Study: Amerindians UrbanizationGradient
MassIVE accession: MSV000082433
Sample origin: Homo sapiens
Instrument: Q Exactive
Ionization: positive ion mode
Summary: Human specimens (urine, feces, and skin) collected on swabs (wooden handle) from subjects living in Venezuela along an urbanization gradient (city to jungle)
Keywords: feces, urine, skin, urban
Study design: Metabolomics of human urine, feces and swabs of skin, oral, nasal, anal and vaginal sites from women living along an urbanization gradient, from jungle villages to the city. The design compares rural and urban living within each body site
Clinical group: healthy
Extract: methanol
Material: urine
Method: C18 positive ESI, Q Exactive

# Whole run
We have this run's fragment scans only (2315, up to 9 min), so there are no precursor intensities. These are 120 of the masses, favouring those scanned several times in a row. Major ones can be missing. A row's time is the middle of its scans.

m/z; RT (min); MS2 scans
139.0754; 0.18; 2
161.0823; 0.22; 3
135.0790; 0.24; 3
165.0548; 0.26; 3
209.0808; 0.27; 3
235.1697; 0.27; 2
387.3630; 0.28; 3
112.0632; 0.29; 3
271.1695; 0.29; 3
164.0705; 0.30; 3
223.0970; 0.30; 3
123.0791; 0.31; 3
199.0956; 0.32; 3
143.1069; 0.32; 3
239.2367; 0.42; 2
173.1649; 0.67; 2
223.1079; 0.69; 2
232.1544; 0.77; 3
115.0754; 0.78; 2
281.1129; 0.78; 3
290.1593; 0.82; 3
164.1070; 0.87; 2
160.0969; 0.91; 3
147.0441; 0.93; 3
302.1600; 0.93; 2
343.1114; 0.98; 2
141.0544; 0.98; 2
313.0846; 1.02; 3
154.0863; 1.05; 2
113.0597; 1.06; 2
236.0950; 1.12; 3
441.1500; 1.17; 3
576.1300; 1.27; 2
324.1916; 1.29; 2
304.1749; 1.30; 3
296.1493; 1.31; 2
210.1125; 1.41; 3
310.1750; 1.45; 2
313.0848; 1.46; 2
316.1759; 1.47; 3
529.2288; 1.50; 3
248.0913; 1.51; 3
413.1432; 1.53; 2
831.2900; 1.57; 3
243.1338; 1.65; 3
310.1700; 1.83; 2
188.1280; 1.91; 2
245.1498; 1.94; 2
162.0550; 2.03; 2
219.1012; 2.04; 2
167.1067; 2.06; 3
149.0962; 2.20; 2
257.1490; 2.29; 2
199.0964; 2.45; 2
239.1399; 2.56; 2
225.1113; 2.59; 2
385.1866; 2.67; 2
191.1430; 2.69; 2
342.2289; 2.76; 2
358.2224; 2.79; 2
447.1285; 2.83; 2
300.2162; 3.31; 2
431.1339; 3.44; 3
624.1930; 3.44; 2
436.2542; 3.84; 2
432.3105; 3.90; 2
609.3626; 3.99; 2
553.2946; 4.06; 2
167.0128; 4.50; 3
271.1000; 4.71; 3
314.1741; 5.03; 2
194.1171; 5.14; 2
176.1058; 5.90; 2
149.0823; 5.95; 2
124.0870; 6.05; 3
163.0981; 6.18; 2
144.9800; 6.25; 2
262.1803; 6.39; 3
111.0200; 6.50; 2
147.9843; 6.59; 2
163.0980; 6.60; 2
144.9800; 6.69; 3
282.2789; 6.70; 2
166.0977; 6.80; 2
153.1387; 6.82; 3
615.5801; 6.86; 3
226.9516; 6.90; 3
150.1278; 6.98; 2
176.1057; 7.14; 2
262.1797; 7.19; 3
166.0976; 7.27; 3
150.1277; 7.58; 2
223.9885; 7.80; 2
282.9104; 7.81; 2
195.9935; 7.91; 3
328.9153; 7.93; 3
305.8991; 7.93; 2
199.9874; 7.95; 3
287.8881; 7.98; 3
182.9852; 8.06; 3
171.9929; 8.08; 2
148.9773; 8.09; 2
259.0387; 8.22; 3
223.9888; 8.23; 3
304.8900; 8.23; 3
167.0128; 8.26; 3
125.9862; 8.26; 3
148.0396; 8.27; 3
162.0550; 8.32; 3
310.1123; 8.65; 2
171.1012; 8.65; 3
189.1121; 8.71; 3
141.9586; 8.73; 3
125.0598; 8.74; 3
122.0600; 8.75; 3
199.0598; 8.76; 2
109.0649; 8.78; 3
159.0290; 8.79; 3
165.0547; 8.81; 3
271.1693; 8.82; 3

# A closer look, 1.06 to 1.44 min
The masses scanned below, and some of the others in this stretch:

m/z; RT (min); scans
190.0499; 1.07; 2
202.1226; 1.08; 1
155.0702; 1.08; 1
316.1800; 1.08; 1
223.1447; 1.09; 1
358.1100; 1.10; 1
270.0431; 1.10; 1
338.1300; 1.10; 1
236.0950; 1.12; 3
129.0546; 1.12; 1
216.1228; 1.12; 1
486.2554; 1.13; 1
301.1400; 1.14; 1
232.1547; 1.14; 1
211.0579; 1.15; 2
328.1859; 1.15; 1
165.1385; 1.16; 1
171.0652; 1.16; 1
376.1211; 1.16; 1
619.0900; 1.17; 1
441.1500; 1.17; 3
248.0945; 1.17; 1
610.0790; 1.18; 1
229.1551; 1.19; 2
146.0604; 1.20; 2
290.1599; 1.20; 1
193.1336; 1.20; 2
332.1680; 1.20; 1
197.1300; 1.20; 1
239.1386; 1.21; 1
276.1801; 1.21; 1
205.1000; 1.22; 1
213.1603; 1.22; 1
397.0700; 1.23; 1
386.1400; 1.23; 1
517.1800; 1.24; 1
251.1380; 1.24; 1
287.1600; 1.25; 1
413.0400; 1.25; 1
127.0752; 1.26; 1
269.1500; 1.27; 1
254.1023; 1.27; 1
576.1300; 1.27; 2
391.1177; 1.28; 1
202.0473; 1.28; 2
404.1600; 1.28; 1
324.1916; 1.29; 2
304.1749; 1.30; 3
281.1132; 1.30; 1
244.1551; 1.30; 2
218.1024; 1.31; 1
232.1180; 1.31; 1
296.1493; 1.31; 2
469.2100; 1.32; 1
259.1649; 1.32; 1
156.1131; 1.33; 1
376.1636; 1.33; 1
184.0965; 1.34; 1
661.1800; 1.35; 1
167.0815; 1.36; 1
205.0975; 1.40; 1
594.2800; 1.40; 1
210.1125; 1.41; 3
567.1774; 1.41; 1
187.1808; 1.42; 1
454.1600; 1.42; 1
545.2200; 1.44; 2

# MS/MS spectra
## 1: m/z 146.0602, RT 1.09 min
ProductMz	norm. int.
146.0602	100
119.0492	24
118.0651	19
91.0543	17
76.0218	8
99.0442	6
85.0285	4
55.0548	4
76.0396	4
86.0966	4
Composition C9H8NO+; not identified further.
Peak assignments:
  91.0543 = C7H7+ (C2HNO lost)
  118.0651 = C8H8N+ (CO lost)
  119.0492 = C8H7O+ (HCN lost)
  146.0602 = C9H8NO+ (precursor)

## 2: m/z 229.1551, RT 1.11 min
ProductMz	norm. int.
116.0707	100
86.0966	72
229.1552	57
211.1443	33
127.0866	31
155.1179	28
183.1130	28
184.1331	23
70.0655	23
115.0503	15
Ion C11H21N2O3+, likely [M+H]+ of C11H20N2O3; structure open.
Peak assignments:
  70.0655 = C4H8N+
  86.0966 = C5H12N+
  115.0503 = C4H7N2O2+
  116.0707 = C5H10NO2+
  127.0866 = C6H11N2O+
  155.1179 = C8H15N2O+ (C3H6O2 lost)
  183.1130 = C9H15N2O2+ (C2H6O lost)
  184.1331 = C10H18NO2+ (CH3NO lost)
  211.1443 = C11H19N2O2+ (H2O lost)
  229.1552 = C11H21N2O3+ (precursor)
Ranked candidates for C11H20N2O3 [M+H]+:
  7% Leucylproline, CC(C)CC(N)C(=O)N1CCCC1C(=O)O
  5% H-Ile-Pro-OH, CCC(C)C(N)C(=O)N1CCCC1C(=O)O
  88% not listed

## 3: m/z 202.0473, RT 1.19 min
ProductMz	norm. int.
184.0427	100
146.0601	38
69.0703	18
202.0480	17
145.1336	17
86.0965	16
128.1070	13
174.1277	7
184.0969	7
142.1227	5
Ion formula probably C9H9NNaO3+. This ion alone may not settle the call. Much of the strong signal is not assigned to this ion.

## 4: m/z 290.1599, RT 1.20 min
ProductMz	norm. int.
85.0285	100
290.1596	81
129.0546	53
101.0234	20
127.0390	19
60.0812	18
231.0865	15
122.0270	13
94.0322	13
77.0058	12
CAR 6:1;O2, C13H23NO6, [M+H]+; acylcarnitine by its class-specific fragments.
Peak assignments:
  60.0812 = C3H10N+
  85.0285 = C4H5O2+
  101.0234 = C4H5O3+
  127.0390 = C6H7O3+
  129.0546 = C6H9O3+
  231.0865 = C10H15O6+ (C3H9N lost)
  290.1596 = C13H24NO6+ (precursor)

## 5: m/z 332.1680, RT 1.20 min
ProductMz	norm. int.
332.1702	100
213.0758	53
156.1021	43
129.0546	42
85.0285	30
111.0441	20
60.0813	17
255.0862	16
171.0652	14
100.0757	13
Ion C15H26NO7+, likely [M+H]+ of C15H25NO7; structure open.
Peak assignments:
  60.0813 = C3H10N+
  85.0285 = C4H5O2+
  100.0757 = C5H10NO+
  111.0441 = C6H7O2+
  129.0546 = C6H9O3+
  156.1021 = C8H14NO2+
  171.0652 = C8H11O4+
  213.0758 = C10H13O5+
  255.0862 = C12H15O6+
  332.1702 = C15H26NO7+ (precursor)

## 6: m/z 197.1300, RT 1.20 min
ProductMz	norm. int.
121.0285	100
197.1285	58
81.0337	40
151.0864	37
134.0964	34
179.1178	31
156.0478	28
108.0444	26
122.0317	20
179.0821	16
Low-mass fragments fit 134.0964 C9H12N+, 108.0444 C6H6NO+, 81.0337 C5H5O+.

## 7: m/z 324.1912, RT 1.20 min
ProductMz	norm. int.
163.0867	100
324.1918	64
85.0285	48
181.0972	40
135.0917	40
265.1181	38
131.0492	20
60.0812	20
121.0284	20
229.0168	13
Ion formula probably C16H26N3O4+.
Peak assignments:
  60.0812 = C3H10N+
  85.0285 = C4H5O2+
  121.0284 = C7H5O2+
  131.0492 = C9H7O+
  135.0917 = C8H11N2+
  163.0867 = C9H11N2O+
  181.0972 = C9H13N2O2+
  265.1181 = C13H17N2O4+ (C3H9N lost)
  324.1918 = C16H26N3O4+ (precursor)

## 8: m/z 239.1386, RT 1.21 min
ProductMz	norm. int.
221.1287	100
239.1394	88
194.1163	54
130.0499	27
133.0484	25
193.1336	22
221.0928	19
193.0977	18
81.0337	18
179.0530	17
Ion formula probably C12H19N2O3+.
Peak assignments:
  81.0337 = C5H5O+
  130.0499 = C5H8NO3+
  193.0977 = C10H13N2O2+ (C2H6O lost)
  193.1336 = C11H17N2O+ (CH2O2 lost)
  221.1287 = C12H17N2O2+ (H2O lost)
  239.1394 = C12H19N2O3+ (precursor)

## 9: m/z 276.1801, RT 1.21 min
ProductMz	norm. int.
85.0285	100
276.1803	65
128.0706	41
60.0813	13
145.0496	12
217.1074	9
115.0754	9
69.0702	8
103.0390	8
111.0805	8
acylcarnitine; CAR 6:0;O; C13H25NO5; [M+H]+. The places of the oxygens and of any double bond are not determined.
Peak assignments:
  60.0813 = C3H10N+
  69.0702 = C5H9+
  85.0285 = C4H5O2+
  103.0390 = C4H7O3+
  111.0805 = C7H11O+
  115.0754 = C6H11O2+
  128.0706 = C6H10NO2+
  145.0496 = C6H9O4+
  217.1074 = C10H17O5+ (C3H9N lost)
  276.1803 = C13H26NO5+ (precursor)

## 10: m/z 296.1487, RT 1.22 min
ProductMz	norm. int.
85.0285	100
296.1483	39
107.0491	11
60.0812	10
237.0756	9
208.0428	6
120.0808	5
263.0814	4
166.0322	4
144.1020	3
Composition C15H22NO5+; not identified further. Class: Fatty Acyls.
Peak assignments:
  60.0812 = C3H10N+
  85.0285 = C4H5O2+
  107.0491 = C7H7O+
  120.0808 = C8H10N+
  237.0756 = C12H13O5+ (C3H9N lost)
  296.1483 = C15H22NO5+ (precursor)
Ranked candidates for C15H21NO5 [M+H]+:
  28% 4-hydroxyphenylacetoylcarnitine, C[N+](C)(C)CC(CC(=O)[O-])OC(=O)Cc1ccc(O)cc1
  3% C[N+](C)(C)CC(CC(=O)[O-])OC(=O)Cc1cccc(O)c1 (in silico)
  69% not listed

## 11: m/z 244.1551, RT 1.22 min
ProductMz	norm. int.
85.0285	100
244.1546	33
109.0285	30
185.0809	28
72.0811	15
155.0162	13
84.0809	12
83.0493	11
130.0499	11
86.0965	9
[M+H]+ of CAR 5:1, C12H21NO4 (rule-based lipid annotation). The chain is known only by its carbons and double bonds.
Peak assignments:
  72.0811 = C4H10N+
  83.0493 = C5H7O+
  84.0809 = C5H10N+
  85.0285 = C4H5O2+
  86.0965 = C5H12N+
  109.0285 = C6H5O2+
  130.0499 = C5H8NO3+
  185.0809 = C9H13O4+ (C3H9N lost)
  244.1546 = C12H22NO4+ (precursor)

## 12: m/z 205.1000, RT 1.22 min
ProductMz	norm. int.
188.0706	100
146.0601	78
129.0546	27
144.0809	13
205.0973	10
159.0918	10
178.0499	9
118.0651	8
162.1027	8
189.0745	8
Ion C11H13N2O2+, likely [M+H]+ of C11H12N2O2; structure open.
Peak assignments:
  118.0651 = C8H8N+ (C3H5NO2 lost)
  144.0809 = C10H10N+ (CH3NO2 lost)
  146.0601 = C9H8NO+ (C2H5NO lost)
  159.0918 = C10H11N2+ (CH2O2 lost)
  188.0706 = C11H10NO2+ (NH3 lost)
  205.0973 = C11H13N2O2+ (precursor)

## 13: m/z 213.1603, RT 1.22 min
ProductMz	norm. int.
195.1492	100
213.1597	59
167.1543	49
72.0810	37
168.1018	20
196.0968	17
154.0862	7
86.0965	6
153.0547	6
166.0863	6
Ion formula probably C11H21N2O2+.
Peak assignments:
  72.0810 = C4H10N+
  86.0965 = C5H12N+
  154.0862 = C8H12NO2+ (C3H9N lost)
  167.1543 = C10H19N2+ (CH2O2 lost)
  168.1018 = C9H14NO2+ (C2H7N lost)
  195.1492 = C11H19N2O+ (H2O lost)
  213.1597 = C11H21N2O2+ (precursor)

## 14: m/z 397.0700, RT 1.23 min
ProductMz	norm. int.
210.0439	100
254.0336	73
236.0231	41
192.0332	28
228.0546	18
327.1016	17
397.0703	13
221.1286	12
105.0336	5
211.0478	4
Ranked ion formulas (unconfirmed): C16H17N2O8S+, score 0.66. Top candidate: [M+H]+ of C16H16N2O8S. If C16H17N2O8S+: fragments: 254.0336 C7H12NO7S+, 236.0231 C7H10NO6S+, 210.0439 C6H12NO5S+, 192.0332 C6H10NO4S+, 105.0336 C7H5O+.

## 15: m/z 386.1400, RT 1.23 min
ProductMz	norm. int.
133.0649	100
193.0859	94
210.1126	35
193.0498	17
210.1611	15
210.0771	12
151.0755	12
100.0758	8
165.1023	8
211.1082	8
Ranked ion formulas (unconfirmed): C12H24N3O11+, score 0.14. Low-mass fragments fit 165.1023 C9H13N2O+, 100.0758 C5H10NO+.

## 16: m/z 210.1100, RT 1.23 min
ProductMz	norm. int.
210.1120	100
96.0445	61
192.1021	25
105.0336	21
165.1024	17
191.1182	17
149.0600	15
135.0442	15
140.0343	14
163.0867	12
Low-mass fragments fit 165.1024 C9H13N2O+.

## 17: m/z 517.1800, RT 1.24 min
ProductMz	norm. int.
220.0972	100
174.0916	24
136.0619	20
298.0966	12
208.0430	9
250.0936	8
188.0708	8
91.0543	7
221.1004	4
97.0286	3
Low-mass fragments fit 136.0619 C5H6N5+, 91.0543 C7H7+.

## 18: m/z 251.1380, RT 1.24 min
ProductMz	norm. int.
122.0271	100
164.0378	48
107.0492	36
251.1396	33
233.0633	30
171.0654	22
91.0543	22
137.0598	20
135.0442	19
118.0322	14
Appears at about the same time as scan 2, and together they fit one molecule, C11H20N2O3, as [M+H]+ there and [M+Na]+ here. Without that clue: Low-mass fragments fit 107.0492 C7H7O+, 91.0543 C7H7+.

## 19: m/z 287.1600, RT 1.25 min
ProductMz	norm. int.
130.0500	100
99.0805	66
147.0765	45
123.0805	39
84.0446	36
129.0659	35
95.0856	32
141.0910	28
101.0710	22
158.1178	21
Ion C13H23N2O5+, likely [M+H]+ of C13H22N2O5; structure open. Class: Carboxylic acids and derivatives.
Peak assignments:
  84.0446 = C4H6NO+
  95.0856 = C7H11+
  99.0805 = C6H11O+
  101.0710 = C4H9N2O+
  123.0805 = C8H11O+
  129.0659 = C5H9N2O2+
  130.0500 = C5H8NO3+
  141.0910 = C8H13O2+
  147.0765 = C5H11N2O3+
  158.1178 = C8H16NO2+

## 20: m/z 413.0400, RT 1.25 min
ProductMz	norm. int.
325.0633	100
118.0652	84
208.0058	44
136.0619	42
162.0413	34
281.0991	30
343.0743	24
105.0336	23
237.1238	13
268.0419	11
Probably not a sample metabolite as such: iron adduct ion, FeC18H17N2O6+.

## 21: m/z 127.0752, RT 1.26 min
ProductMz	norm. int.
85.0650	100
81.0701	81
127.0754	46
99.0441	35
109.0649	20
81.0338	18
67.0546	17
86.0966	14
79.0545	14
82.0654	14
Neutral losses: H2O to 109.0649, C2H4 to 99.0441, C2H2O to 85.0650, CH2O2 to 81.0701. Low-mass fragments fit 109.0649 C7H9O+, 99.0441 C5H7O2+, 85.0650 C5H9O+, 82.0654 C5H8N+, 81.0701 C6H9+, 81.0338 C5H5O+, 79.0545 C6H7+, 67.0546 C5H7+.

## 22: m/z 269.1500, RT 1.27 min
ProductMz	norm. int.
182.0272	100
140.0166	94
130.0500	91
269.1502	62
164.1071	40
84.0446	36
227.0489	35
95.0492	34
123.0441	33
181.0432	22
Appears at about the same time as scan 19, and together they fit one molecule, C13H22N2O5, as [M+H]+ there and [M+H-H2O]+ here. That would make the ion C13H21N2O4+.
Peak assignments:
  84.0446 = C4H6NO+
  95.0492 = C6H7O+
  123.0441 = C7H7O2+
  130.0500 = C5H8NO3+
  164.1071 = C10H14NO+
  269.1502 = C13H21N2O4+ (precursor)

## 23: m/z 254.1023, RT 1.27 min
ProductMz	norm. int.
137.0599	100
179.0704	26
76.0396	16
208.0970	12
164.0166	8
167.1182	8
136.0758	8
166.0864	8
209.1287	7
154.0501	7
Ion C12H16NO5+, likely [M+H]+ of C12H15NO5; structure open. Class: Carboxylic acids and derivatives.
Peak assignments:
  76.0396 = C2H6NO2+
  136.0758 = C8H10NO+
  137.0599 = C8H9O2+
  154.0501 = C7H8NO3+
  166.0864 = C9H12NO2+ (C3H4O3 lost)
  179.0704 = C10H11O3+ (C2H5NO2 lost)
  208.0970 = C11H14NO3+ (CH2O2 lost)

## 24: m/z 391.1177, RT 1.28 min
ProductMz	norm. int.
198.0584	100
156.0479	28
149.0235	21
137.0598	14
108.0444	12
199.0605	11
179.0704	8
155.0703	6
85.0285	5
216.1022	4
Tentatively CSc1cc(NC(C)=O)ccc1OC1OC(C(=O)O)C(O)C(O)C1O or a related isomer (C15H19NO8S, [M+NH4]+).
Peak assignments:
  85.0285 = C4H5O2+
  108.0444 = C6H6NO+
  137.0598 = C8H9O2+
  149.0235 = C8H5O3+
  155.0703 = C8H11O3+
  156.0479 = C7H10NOS+
  179.0704 = C10H11O3+
  198.0584 = C9H12NO2S+
  216.1022 = C13H14NO2+

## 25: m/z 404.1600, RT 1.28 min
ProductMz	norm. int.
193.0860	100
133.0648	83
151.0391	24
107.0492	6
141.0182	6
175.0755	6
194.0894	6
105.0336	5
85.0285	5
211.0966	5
Low-mass fragments fit 107.0492 C7H7O+.

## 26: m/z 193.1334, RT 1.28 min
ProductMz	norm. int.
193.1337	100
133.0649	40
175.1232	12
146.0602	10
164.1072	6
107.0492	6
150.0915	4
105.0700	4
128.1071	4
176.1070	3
Composition C11H17N2O+; not identified further.
Peak assignments:
  105.0700 = C8H9+ (C3H8N2O lost)
  107.0492 = C7H7O+ (C4H10N2 lost)
  128.1071 = C7H14NO+ (C4H3N lost)
  133.0649 = C9H9O+ (C2H8N2 lost)
  150.0915 = C9H12NO+ (C2H5N lost)
  164.1072 = C10H14NO+ (CH3N lost)
  175.1232 = C11H15N2+ (H2O lost)
  176.1070 = C11H14NO+ (NH3 lost)
  193.1337 = C11H17N2O+ (precursor)

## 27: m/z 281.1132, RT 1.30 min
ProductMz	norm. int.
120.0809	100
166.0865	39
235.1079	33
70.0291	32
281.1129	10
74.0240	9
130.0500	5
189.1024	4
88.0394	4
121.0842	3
Composition C13H17N2O5+; not identified further.
Peak assignments:
  70.0291 = C3H4NO+
  74.0240 = C2H4NO2+
  120.0809 = C8H10N+
  130.0500 = C5H8NO3+
  166.0865 = C9H12NO2+
  235.1079 = C12H15N2O3+ (CH2O2 lost)
  281.1129 = C13H17N2O5+ (precursor)

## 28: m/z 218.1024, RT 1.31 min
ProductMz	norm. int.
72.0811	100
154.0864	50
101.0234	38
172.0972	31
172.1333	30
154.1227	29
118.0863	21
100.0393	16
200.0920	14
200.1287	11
Tentatively 2-(3-carboxypropanoylamino)-3-methylbutanoic acid, CC(C)C(NC(=O)CCC(=O)O)C(=O)O (C9H15NO5, [M+H]+).
Peak assignments:
  72.0811 = C4H10N+
  100.0393 = C4H6NO2+
  101.0234 = C4H5O3+
  118.0863 = C5H12NO2+
  154.0864 = C8H12NO2+ (CH2O2 + H2O lost)
  172.0972 = C8H14NO3+ (CH2O2 lost)
  200.0920 = C9H14NO4+ (H2O lost)
Ranked candidates for C9H15NO5 [M+H]+:
  68% 2-(3-carboxypropanoylamino)-3-methylbutanoic acid, CC(C)C(NC(=O)CCC(=O)O)C(=O)O
  4% N-(3-carboxypropanoyl)-norvaline, CCCC(NC(=O)CCC(=O)O)C(=O)O
  28% not listed

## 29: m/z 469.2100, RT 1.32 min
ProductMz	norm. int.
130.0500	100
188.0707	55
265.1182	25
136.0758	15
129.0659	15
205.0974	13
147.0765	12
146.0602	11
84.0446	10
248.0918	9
Ion formula probably C24H29N4O6+. Class: Carboxylic acids and derivatives.
Peak assignments:
  84.0446 = C4H6NO+
  129.0659 = C5H9N2O2+
  130.0500 = C5H8NO3+
  136.0758 = C8H10NO+
  146.0602 = C9H8NO+
  147.0765 = C5H11N2O3+
  188.0707 = C11H10NO2+
  205.0974 = C11H13N2O2+
  248.0918 = C13H14NO4+
  265.1182 = C13H17N2O4+

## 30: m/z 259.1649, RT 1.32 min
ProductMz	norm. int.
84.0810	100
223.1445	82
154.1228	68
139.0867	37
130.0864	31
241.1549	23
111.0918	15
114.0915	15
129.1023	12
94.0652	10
Ion C12H23N2O4+, likely [M+H]+ of C12H22N2O4; structure open.
Peak assignments:
  84.0810 = C5H10N+
  94.0652 = C6H8N+
  111.0918 = C6H11N2+
  114.0915 = C6H12NO+
  129.1023 = C6H13N2O+
  130.0864 = C6H12NO2+
  139.0867 = C7H11N2O+
  154.1228 = C9H16NO+
  223.1445 = C12H19N2O2+ (2 H2O lost)
  241.1549 = C12H21N2O3+ (H2O lost)
Ranked candidates for C12H22N2O4 [M+H]+:
  14% CCCC(=O)NCCCCC(NC(C)=O)C(=O)O (in silico)
  5% CCCC(=O)NC(CCCCNC(C)=O)C(=O)O (in silico)
  81% not listed

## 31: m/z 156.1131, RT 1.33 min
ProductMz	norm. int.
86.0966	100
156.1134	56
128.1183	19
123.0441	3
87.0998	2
Ion C7H14N3O+, likely [M+H]+ of C7H13N3O; structure open.
Peak assignments:
  86.0966 = C5H12N+ (C2H2N2O lost)
  128.1183 = C6H14N3+ (CO lost)
  156.1134 = C7H14N3O+ (precursor)
Ranked candidates for C7H13N3O [M+H]+:
  15% 2-amino-4-butyl-1,4-dihydroimidazol-5-one, CCCCC1N=C(N)NC1=O
  10% 2-amino-4,4-diethyl-1H-imidazol-5-one, CCC1(CC)N=C(N)NC1=O
  5% 2-amino-4-(2-methylpropyl)-1,4-dihydroimidazol-5-one, CC(C)CC1N=C(N)NC1=O
  70% not listed

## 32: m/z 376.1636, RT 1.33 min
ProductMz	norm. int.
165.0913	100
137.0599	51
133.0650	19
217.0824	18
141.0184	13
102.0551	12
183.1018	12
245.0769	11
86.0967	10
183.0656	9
Low-mass fragments fit 102.0551 C4H8NO2+, 86.0967 C5H12N+.

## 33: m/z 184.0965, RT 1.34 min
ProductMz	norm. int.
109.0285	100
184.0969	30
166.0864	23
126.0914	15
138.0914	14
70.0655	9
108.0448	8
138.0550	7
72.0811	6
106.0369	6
Ion C9H14NO3+, likely [M+H]+ of C9H13NO3; structure open.
Peak assignments:
  70.0655 = C4H8N+
  72.0811 = C4H10N+
  108.0448 = C6H6NO+ (C3H8O2 lost)
  109.0285 = C6H5O2+ (C3H9NO lost)
  126.0914 = C7H12NO+ (C2H2O2 lost)
  138.0550 = C7H8NO2+ (C2H6O lost)
  138.0914 = C8H12NO+ (CH2O2 lost)
  166.0864 = C9H12NO2+ (H2O lost)
  184.0969 = C9H14NO3+ (precursor)
Ranked candidates for C9H13NO3 [M+H]+:
  30% N-(3-hydroxypropyl)-2-methylfuran-3-carboxamide, Cc1occc1C(=O)NCCCO
  70% not listed

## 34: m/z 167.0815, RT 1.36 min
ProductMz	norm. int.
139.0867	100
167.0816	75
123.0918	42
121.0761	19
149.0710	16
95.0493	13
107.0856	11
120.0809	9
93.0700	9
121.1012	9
Ion C8H11N2O2+, likely [M+H]+ of C8H10N2O2; structure open.
Peak assignments:
  93.0700 = C7H9+ (CH2N2O2 lost)
  95.0493 = C6H7O+ (C2H4N2O lost)
  121.0761 = C7H9N2+ (CH2O2 lost)
  123.0918 = C7H11N2+ (CO2 lost)
  139.0867 = C7H11N2O+ (CO lost)
  149.0710 = C8H9N2O+ (H2O lost)
  167.0816 = C8H11N2O2+ (precursor)

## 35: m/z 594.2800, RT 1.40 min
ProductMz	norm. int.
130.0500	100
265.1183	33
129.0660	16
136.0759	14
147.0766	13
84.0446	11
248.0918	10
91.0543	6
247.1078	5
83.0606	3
Ranked ion formulas (unconfirmed): C32H40N3O8+, score 0.13. Low-mass fragments fit 147.0766 C5H11N2O3+, 136.0759 C8H10NO+, 130.0500 C5H8NO3+, 129.0660 C5H9N2O2+, 91.0543 C7H7+, 84.0446 C4H6NO+.

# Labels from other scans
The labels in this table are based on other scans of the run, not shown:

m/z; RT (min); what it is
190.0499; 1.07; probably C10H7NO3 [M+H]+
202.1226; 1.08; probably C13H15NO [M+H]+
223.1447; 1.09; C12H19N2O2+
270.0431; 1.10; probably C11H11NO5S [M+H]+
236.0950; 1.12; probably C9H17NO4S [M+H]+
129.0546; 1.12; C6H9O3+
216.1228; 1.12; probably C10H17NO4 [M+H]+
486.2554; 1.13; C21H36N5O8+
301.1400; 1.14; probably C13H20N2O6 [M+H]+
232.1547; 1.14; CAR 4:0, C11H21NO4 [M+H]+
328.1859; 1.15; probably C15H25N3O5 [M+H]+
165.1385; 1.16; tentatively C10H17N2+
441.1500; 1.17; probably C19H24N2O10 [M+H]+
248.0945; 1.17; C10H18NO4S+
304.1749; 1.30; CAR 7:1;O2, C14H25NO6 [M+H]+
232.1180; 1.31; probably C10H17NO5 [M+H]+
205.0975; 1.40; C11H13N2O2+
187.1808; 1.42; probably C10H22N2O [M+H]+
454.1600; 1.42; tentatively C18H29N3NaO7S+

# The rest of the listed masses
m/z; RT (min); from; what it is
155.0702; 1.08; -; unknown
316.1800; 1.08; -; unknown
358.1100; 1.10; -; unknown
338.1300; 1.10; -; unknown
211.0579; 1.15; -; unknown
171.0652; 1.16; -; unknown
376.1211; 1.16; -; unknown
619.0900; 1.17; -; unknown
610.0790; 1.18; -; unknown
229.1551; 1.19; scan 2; probably C11H20N2O3 [M+H]+
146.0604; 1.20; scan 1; C9H8NO+
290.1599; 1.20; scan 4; CAR 6:1;O2, C13H23NO6 [M+H]+
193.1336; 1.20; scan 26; C11H17N2O+
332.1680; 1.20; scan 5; probably C15H25NO7 [M+H]+
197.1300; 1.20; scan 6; unknown
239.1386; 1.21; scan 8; tentatively C12H19N2O3+
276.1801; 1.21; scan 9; CAR 6:0;O, C13H25NO5 [M+H]+
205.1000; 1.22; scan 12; probably C11H12N2O2 [M+H]+
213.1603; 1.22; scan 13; tentatively C11H21N2O2+
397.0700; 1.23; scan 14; unknown
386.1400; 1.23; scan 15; unknown
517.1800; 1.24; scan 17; unknown
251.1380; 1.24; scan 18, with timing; probably [M+Na]+ of the molecule that gives 229.1551 (C11H20N2O3)
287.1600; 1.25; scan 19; probably C13H22N2O5 [M+H]+
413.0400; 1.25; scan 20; probably an iron adduct ion
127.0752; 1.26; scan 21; unknown
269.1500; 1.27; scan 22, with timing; probably [M+H-H2O]+ of the molecule that gives 287.1600 (C13H22N2O5)
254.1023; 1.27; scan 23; probably C12H15NO5 [M+H]+
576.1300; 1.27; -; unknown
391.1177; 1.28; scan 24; tentatively CSc1cc(NC(C)=O)ccc1OC1OC(C(=O)O)C(O)C(O)C1O or an isomer, C15H19NO8S [M+NH4]+
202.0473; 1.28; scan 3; tentatively C9H9NNaO3+ (the spectrum may be mixed)
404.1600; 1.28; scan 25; unknown
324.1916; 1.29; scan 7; tentatively C16H26N3O4+
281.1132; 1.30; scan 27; C13H17N2O5+
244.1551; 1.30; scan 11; CAR 5:1, C12H21NO4 [M+H]+
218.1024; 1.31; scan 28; tentatively 2-(3-carboxypropanoylamino)-3-methylbutanoic acid, C9H15NO5 [M+H]+
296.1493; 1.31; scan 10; C15H22NO5+
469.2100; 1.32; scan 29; tentatively C24H29N4O6+
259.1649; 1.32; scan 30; probably C12H22N2O4 [M+H]+
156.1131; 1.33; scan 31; probably C7H13N3O [M+H]+
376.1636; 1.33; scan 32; unknown
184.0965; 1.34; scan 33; probably C9H13NO3 [M+H]+
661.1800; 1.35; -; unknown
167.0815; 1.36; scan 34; probably C8H10N2O2 [M+H]+
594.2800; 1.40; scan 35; unknown
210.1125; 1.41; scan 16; unknown
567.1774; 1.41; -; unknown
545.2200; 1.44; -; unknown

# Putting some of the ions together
- At 1.19 min, 2 masses probably come from one molecule, C11H20N2O3: 229.1551 [M+H]+ and 251.1380 [M+Na]+.
- At 1.25 min, 2 masses probably come from one molecule, C13H22N2O5: 287.1600 [M+H]+ and 269.1500 [M+H-H2O]+.